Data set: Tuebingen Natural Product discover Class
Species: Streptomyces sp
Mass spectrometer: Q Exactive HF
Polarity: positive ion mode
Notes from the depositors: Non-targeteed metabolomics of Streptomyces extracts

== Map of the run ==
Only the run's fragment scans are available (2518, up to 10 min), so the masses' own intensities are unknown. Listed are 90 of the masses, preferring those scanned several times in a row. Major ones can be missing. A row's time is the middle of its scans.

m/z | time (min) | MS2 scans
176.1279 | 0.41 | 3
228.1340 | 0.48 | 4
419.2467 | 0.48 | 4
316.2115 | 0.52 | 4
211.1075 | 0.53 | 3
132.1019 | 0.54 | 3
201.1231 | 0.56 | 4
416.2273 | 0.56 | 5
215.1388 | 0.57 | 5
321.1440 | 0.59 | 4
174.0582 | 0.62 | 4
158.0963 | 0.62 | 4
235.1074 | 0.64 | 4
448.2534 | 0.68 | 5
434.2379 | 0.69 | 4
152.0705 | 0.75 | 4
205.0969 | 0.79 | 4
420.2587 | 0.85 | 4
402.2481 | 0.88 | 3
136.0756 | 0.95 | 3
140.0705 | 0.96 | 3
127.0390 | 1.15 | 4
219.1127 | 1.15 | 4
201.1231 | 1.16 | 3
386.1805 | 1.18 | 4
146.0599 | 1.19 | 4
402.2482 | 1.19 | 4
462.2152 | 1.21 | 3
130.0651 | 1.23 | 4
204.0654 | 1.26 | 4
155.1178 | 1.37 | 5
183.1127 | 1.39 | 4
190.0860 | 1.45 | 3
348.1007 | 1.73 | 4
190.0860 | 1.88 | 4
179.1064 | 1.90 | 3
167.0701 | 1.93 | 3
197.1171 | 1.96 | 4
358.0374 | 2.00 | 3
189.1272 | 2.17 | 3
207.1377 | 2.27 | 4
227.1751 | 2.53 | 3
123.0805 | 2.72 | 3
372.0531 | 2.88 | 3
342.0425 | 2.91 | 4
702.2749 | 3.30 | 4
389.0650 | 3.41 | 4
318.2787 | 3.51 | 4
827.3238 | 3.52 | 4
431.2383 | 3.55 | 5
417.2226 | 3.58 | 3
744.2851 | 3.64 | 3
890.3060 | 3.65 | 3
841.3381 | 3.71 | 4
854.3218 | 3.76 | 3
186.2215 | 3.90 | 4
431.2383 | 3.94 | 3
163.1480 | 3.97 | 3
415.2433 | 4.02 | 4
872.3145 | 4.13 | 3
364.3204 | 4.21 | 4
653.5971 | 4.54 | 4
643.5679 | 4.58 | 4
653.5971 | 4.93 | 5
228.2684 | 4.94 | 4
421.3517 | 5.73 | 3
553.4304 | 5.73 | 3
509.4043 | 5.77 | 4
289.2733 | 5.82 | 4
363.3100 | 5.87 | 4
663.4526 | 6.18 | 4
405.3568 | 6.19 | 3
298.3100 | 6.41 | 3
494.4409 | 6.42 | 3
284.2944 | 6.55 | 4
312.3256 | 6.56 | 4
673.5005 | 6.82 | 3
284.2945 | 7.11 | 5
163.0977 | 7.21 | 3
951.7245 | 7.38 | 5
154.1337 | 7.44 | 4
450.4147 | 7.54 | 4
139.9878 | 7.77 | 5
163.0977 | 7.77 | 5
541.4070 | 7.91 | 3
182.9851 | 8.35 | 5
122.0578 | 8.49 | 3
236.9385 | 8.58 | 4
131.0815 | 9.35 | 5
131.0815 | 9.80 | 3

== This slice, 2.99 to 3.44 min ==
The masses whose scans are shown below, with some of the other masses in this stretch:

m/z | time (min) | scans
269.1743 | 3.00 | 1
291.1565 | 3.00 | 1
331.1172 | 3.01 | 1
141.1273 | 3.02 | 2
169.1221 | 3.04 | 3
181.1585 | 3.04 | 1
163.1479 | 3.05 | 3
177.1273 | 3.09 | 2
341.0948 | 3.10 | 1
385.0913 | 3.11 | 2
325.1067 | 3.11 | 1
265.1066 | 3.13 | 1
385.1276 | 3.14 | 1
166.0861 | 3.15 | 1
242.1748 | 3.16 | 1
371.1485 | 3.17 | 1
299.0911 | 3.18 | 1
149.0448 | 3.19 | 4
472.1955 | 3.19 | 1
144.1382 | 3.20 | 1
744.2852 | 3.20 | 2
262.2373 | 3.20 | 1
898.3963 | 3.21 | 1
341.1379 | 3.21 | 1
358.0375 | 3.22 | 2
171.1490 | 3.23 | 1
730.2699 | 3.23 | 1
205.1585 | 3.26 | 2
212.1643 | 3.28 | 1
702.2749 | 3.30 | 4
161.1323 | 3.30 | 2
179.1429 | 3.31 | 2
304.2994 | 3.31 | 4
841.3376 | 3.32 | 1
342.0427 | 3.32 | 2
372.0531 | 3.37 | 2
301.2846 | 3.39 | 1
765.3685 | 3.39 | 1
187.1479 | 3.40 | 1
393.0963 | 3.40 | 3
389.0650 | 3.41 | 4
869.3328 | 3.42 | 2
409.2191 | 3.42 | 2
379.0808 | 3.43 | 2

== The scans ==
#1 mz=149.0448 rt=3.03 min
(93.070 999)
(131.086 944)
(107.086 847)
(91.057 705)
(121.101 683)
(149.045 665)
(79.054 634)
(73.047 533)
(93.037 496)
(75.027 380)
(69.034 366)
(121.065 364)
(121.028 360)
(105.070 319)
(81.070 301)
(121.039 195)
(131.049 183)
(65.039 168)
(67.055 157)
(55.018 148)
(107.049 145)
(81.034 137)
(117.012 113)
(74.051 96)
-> Small ions: 79.054 C6H7+, 69.034 C4H5O+.

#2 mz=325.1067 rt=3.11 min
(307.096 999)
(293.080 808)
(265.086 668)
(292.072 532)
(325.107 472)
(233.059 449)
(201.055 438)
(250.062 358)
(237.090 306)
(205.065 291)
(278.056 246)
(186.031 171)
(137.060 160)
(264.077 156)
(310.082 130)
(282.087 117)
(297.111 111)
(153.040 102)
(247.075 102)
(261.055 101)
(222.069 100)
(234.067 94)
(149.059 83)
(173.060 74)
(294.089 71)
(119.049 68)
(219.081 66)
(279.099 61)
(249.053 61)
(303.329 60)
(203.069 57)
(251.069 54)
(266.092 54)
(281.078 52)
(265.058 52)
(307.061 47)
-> The ion is C19H17O5+.
Ranked candidates: COc1cc(-c2cc3cc(C=CC=O)cc(OC)c3o2)ccc1O as [M+H]+ 0.10; Decarboxylated 8,5'-diferulic acid, COc1cc(C=Cc2cc(C=CC(=O)O)cc(OC)c2O)ccc1O as [M+H-H2O]+ 0.05; something else 0.85
Peak assignments: 119.049: C8H7O+; 137.060: C8H9O2+; 149.059: C9H9O2+; 173.060: C11H9O2+; 186.031: C11H6O3+•; 201.055: C12H9O3+; 205.065: C15H9O+; 219.081: C16H11O+; 233.059: C16H9O2+ (loss of C3H8O3); 247.075: C17H11O2+ (loss of C2H6O3); 250.062: C16H10O3+•; 261.055: C17H9O3+; 265.086: C17H13O3+ (loss of C2H4O2); 293.080: C18H13O4+ (loss of CH4O); 325.107: precursor

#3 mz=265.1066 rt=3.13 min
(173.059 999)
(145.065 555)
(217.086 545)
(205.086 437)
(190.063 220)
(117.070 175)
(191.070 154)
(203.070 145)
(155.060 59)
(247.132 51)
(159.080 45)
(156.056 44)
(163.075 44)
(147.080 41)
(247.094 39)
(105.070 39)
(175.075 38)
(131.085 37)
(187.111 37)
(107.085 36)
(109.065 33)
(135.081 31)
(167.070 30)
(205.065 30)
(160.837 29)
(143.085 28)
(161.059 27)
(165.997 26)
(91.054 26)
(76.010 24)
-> The ion is C14H17O5+.
Peak assignments: 117.070: C9H9+; 145.065: C10H9O+; 147.080: C10H11O+; 159.080: C11H11O+; 163.075: C10H11O2+; 173.059: C11H9O2+ (loss of C3H8O3); 190.063: C11H10O3+•; 191.070: C11H11O3+ (loss of C3H6O2); 203.070: C12H11O3+ (loss of C2H6O2); 205.086: C12H13O3+ (loss of C2H4O2); 217.086: C13H13O3+ (loss of CH4O2)

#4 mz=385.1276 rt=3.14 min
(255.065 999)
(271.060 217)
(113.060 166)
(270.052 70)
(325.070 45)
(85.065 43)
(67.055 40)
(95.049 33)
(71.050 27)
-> Ion C21H21O7+, likely [M+H]+ of C21H20O7; structure open.
Peak assignments: 85.065: C5H9O+; 113.060: C6H9O2+; 255.065: C15H11O4+; 271.060: C15H11O5+

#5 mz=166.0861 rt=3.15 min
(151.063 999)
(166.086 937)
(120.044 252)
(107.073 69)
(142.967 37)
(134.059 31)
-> Ion C9H12NO2+, likely [M+H]+ of C9H11NO2; structure open. Class: Benzene and substituted derivatives.
Ranked candidates for C9H11NO2 [M+H]+: methyl 4-(methylamino)benzoate, CNc1ccc(C(=O)OC)cc1 0.48; 4-(Dimethylamino)benzoic acid, CN(C)c1ccc(C(=O)O)cc1 0.08; something else 0.44
Peak assignments: 120.044: C7H6NO+ (loss of C2H6O); 151.063: C8H9NO2+•; 166.086: precursor

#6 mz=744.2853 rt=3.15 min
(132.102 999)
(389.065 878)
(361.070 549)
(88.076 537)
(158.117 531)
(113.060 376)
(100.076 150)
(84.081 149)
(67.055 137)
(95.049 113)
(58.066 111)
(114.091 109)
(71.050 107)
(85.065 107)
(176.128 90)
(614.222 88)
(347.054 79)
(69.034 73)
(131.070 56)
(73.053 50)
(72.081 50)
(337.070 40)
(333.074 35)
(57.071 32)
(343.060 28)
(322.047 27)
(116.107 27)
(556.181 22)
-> Ion C37H46NO15+, likely [M+H]+ of C37H45NO15; structure open. Class: Anthracyclines.
Ranked candidates for C37H45NO15 [M+H]+: COC(=O)C1c2cc3c(c(O)c2C(OC2CC(N(C)C)C(OC4CC(O)C(O)C(C)O4)C(C)O2)CC1(O)CC(C)=O)C(=O)c1c(O)ccc(O)c1C3=O (in silico) 0.07; COC(=O)C1c2c(O)c3c(c(O)c2C(OC2CC(N(C)C)C(OC4CC(O)C(O)C(C)O4)C(C)O2)CC1(O)CC(C)=O)C(=O)c1c(O)cccc1C3=O (in silico) 0.03; something else 0.90
Peak assignments: 58.066: C3H8N+; 67.055: C5H7+; 69.034: C4H5O+; 71.050: C4H7O+; 72.081: C4H10N+; 84.081: C5H10N+; 85.065: C5H9O+; 88.076: C4H10NO+; 95.049: C6H7O+; 100.076: C5H10NO+; 113.060: C6H9O2+; 114.091: C6H12NO+; 131.070: C6H11O3+; 132.102: C6H14NO2+; 158.117: C8H16NO2+; 176.128: C8H18NO3+; 347.054: C20H11O6+

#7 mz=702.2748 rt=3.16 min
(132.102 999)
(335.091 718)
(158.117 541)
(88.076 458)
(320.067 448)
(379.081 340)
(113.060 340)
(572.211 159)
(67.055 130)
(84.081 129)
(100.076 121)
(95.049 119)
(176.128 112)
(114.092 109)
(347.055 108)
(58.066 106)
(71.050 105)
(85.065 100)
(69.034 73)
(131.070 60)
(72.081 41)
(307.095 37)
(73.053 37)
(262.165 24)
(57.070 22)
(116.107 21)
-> Ion C35H44NO14+, likely [M+H]+ of C35H43NO14; structure open. Class: Anthracyclines.
Peak assignments: 58.066: C3H8N+; 67.055: C5H7+; 69.034: C4H5O+; 71.050: C4H7O+; 72.081: C4H10N+; 84.081: C5H10N+; 85.065: C5H9O+; 88.076: C4H10NO+; 95.049: C6H7O+; 100.076: C5H10NO+; 113.060: C6H9O2+; 114.092: C6H12NO+; 131.070: C6H11O3+; 132.102: C6H14NO2+; 158.117: C8H16NO2+; 176.128: C8H18NO3+; 335.091: C20H15O5+; 347.055: C20H11O6+; 379.081: C21H15O7+; 572.211: C26H36O14+•

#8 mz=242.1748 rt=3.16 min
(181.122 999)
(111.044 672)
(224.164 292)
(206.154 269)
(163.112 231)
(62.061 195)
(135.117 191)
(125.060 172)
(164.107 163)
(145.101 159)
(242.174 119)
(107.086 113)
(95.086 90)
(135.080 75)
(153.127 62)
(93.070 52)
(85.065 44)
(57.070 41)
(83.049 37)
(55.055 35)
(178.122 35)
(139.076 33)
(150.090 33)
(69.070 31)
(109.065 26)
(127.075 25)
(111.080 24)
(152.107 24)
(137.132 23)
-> The ion is C13H24NO3+.
Peak assignments: 57.070: C4H9+; 62.061: C2H8NO+; 85.065: C5H9O+; 93.070: C7H9+; 95.086: C7H11+; 107.086: C8H11+; 111.044: C6H7O2+; 125.060: C7H9O2+; 135.117: C10H15+; 145.101: C11H13+; 153.127: C10H17O+ (loss of C3H7NO2); 163.112: C11H15O+; 164.107: C10H14NO+; 181.122: C11H17O2+ (loss of C2H7NO); 206.154: C13H20NO+ (loss of 2 H2O); 224.164: C13H22NO2+ (loss of H2O); 242.174: precursor

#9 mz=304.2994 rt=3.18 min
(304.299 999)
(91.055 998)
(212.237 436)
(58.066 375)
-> [M]+ of C21H38N: Benzododecinium, CCCCCCCCCCCC[N+](C)(C)Cc1ccccc1, or an isomer much like it. Class: Benzene and substituted derivatives.
Peak assignments: 58.066: C3H8N+; 91.055: C7H7+; 212.237: C14H30N+ (loss of C7H8); 304.299: precursor

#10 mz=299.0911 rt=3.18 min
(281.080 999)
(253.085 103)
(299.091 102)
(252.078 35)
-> Ion C17H15O5+, likely [M+H]+ of C17H14O5; structure open.
Peak assignments: 253.085: C16H13O3+ (loss of CH2O2); 281.080: C17H13O4+ (loss of H2O); 299.091: precursor

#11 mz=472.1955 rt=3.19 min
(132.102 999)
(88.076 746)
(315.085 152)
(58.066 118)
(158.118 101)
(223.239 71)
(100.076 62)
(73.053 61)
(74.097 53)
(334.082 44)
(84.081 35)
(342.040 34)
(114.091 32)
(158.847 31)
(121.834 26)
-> Ranked ion formulas (unconfirmed): C25H30NO8+, score 0.53. If C25H30NO8+: fragments: 158.118 C8H16NO2+, 132.102 C6H14NO2+, 100.076 C5H10NO+, 88.076 C4H10NO+, 74.097 C4H12N+, 58.066 C3H8N+.

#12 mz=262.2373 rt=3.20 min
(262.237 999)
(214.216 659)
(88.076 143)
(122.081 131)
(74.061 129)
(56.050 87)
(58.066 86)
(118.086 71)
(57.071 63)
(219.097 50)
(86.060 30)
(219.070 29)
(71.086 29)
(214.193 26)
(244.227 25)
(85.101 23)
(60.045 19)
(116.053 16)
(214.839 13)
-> Tentatively N,N-bis(2-hydroxyethyl)decan-1-amine oxide, CCCCCCCCCC[N+]([O-])(CCO)CCO or a related isomer (C14H31NO3, [M+H]+).
Peak assignments: 56.050: C3H6N+; 57.071: C4H9+; 58.066: C3H8N+; 71.086: C5H11+; 74.061: C3H8NO+; 86.060: C4H8NO+; 88.076: C4H10NO+; 118.086: C5H12NO2+; 122.081: C4H12NO3+; 214.216: C13H28NO+ (loss of CH4O2); 262.237: precursor

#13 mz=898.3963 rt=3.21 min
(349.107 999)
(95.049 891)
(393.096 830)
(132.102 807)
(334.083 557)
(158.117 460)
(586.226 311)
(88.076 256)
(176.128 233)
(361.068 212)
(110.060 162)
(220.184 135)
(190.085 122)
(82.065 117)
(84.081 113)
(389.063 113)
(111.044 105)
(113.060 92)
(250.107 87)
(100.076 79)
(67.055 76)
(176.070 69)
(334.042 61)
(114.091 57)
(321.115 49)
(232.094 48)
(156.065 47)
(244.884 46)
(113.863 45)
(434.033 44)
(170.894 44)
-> Small ions: 158.117 C8H16NO2+, 132.102 C6H14NO2+, 113.060 C6H9O2+, 111.044 C6H7O2+, 110.060 C6H8NO+, 100.076 C5H10NO+, 95.049 C6H7O+, 88.076 C4H10NO+, 84.081 C5H10N+, 82.065 C5H8N+, 67.055 C5H7+.

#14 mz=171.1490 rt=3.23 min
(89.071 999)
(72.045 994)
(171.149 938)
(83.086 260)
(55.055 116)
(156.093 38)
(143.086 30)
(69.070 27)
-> Ion C9H19N2O+, likely [M+H]+ of C9H18N2O; structure open.
Ranked candidates for C9H18N2O [M+H]+: 3-Cyclohexyl-1,1-dimethylurea, CN(C)C(=O)NC1CCCCC1 0.28; something else 0.72
Peak assignments: 55.055: C4H7+; 72.045: C3H6NO+ (loss of C6H13N); 83.086: C6H11+ (loss of C3H8N2O); 89.071: C3H9N2O+ (loss of C6H10); 171.149: precursor

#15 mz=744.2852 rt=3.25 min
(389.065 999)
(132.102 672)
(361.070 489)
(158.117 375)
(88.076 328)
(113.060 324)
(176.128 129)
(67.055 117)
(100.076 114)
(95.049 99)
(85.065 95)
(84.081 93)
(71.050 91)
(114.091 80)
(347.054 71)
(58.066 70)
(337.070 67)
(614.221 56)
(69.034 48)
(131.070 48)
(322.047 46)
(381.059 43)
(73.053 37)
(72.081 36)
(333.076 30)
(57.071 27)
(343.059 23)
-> Ion C37H46NO15+, likely [M+H]+ of C37H45NO15; structure open. Class: Anthracyclines.
Peak assignments: 58.066: C3H8N+; 67.055: C5H7+; 69.034: C4H5O+; 71.050: C4H7O+; 84.081: C5H10N+; 85.065: C5H9O+; 88.076: C4H10NO+; 95.049: C6H7O+; 100.076: C5H10NO+; 113.060: C6H9O2+; 114.091: C6H12NO+; 131.070: C6H11O3+; 132.102: C6H14NO2+; 158.117: C8H16NO2+; 176.128: C8H18NO3+; 337.070: C19H13O6+; 361.070: C21H13O6+; 389.065: C22H13O7+

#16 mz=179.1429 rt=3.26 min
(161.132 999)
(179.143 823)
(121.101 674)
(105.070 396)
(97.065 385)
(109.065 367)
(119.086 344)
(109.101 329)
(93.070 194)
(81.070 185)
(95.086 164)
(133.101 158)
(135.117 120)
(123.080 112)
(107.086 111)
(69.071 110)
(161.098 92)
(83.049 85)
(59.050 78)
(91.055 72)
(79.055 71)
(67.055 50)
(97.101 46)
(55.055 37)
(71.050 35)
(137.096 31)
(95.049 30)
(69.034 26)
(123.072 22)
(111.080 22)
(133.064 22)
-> Ion C12H19O+, likely [M+H]+ of C12H18O; structure open.
Peak assignments: 59.050: C3H7O+; 67.055: C5H7+; 69.071: C5H9+; 79.055: C6H7+; 81.070: C6H9+ (loss of C6H10O); 83.049: C5H7O+ (loss of C7H12); 91.055: C7H7+ (loss of C5H12O); 93.070: C7H9+ (loss of C5H10O); 95.086: C7H11+ (loss of C5H8O); 97.065: C6H9O+ (loss of C6H10); 97.101: C7H13+ (loss of C5H6O); 105.070: C8H9+ (loss of C4H10O); 107.086: C8H11+ (loss of C4H8O); 109.065: C7H9O+ (loss of C5H10); 109.101: C8H13+ (loss of C4H6O); 119.086: C9H11+ (loss of C3H8O); 121.101: C9H13+ (loss of C3H6O); 123.080: C8H11O+ (loss of C4H8); 133.101: C10H13+ (loss of C2H6O); 135.117: C10H15+ (loss of C2H4O); 161.132: C12H17+ (loss of H2O); 179.143: precursor

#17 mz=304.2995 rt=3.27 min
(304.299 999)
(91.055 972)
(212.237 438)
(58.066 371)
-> [M]+ of C21H38N: Benzododecinium, CCCCCCCCCCCC[N+](C)(C)Cc1ccccc1, or an isomer much like it. Class: Benzene and substituted derivatives.
Peak assignments: 58.066: C3H8N+; 91.055: C7H7+; 212.237: C14H30N+ (loss of C7H8); 304.299: precursor

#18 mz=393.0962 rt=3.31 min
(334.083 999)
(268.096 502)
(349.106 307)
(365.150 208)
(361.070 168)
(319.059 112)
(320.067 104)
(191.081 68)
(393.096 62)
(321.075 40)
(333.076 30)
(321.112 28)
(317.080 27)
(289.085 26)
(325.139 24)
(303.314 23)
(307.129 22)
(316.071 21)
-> The ion is C22H17O7+. Possibly formed in the source.
Peak assignments: 334.083: C20H14O5+•; 349.106: C21H17O5+ (loss of CO2); 361.070: C21H13O6+ (loss of CH4O); 393.096: precursor

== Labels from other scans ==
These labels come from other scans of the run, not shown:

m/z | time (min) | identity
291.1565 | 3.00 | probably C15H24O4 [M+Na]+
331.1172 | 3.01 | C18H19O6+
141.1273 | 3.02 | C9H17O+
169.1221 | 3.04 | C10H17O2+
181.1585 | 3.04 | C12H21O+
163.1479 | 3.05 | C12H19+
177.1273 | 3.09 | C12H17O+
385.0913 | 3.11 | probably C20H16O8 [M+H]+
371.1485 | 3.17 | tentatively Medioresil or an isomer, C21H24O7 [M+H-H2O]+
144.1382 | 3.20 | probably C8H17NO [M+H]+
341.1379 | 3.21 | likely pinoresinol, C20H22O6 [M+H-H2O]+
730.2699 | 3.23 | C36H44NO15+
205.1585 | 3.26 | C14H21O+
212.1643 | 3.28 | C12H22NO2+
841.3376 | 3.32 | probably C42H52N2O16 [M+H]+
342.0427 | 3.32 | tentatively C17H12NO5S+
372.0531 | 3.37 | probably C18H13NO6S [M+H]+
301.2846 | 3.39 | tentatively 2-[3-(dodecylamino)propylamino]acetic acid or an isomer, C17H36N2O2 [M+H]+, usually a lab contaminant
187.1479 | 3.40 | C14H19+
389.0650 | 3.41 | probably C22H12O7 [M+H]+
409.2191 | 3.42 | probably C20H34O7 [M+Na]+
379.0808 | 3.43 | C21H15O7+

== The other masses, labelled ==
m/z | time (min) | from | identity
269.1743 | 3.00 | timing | probably [M+H]+ of the molecule that gives 291.1565 (C15H24O4)
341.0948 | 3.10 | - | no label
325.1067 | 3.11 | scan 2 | C19H17O5+
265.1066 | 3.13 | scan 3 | C14H17O5+
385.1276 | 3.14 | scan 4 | probably C21H20O7 [M+H]+
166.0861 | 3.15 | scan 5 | probably C9H11NO2 [M+H]+
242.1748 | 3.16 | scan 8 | C13H24NO3+
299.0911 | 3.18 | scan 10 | probably C17H14O5 [M+H]+
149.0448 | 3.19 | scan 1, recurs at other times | no label (perhaps background, or a peak's tail)
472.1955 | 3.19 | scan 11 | no label
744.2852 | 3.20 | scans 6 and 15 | probably C37H45NO15 [M+H]+
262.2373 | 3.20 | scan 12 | tentatively N,N-bis(2-hydroxyethyl)decan-1-amine oxide or an isomer, C14H31NO3 [M+H]+, usually a lab contaminant
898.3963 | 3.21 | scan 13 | no label
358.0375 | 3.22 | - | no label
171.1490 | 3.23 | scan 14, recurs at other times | probably C9H18N2O [M+H]+ (perhaps background, or a peak's tail)
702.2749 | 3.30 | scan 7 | probably C35H43NO14 [M+H]+
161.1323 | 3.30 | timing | probably [M+H-H2O]+ of the molecule that gives 179.1429 (C12H18O)
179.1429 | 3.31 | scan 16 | probably C12H18O [M+H]+
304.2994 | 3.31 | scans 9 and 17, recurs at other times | Benzododecinium or an isomer, C21H38N [M]+, usually a lab contaminant (perhaps background, or a peak's tail)
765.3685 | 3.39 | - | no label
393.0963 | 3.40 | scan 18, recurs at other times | C22H17O7+ (perhaps background, or a peak's tail)
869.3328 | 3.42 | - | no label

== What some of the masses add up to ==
- At 3.00 min, 2 masses probably come from one molecule, C15H24O4: 291.1565 [M+Na]+ and 269.1743 [M+H]+.
- At 3.31 min, 2 masses probably come from one molecule, C12H18O: 179.1429 [M+H]+ and 161.1323 [M+H-H2O]+.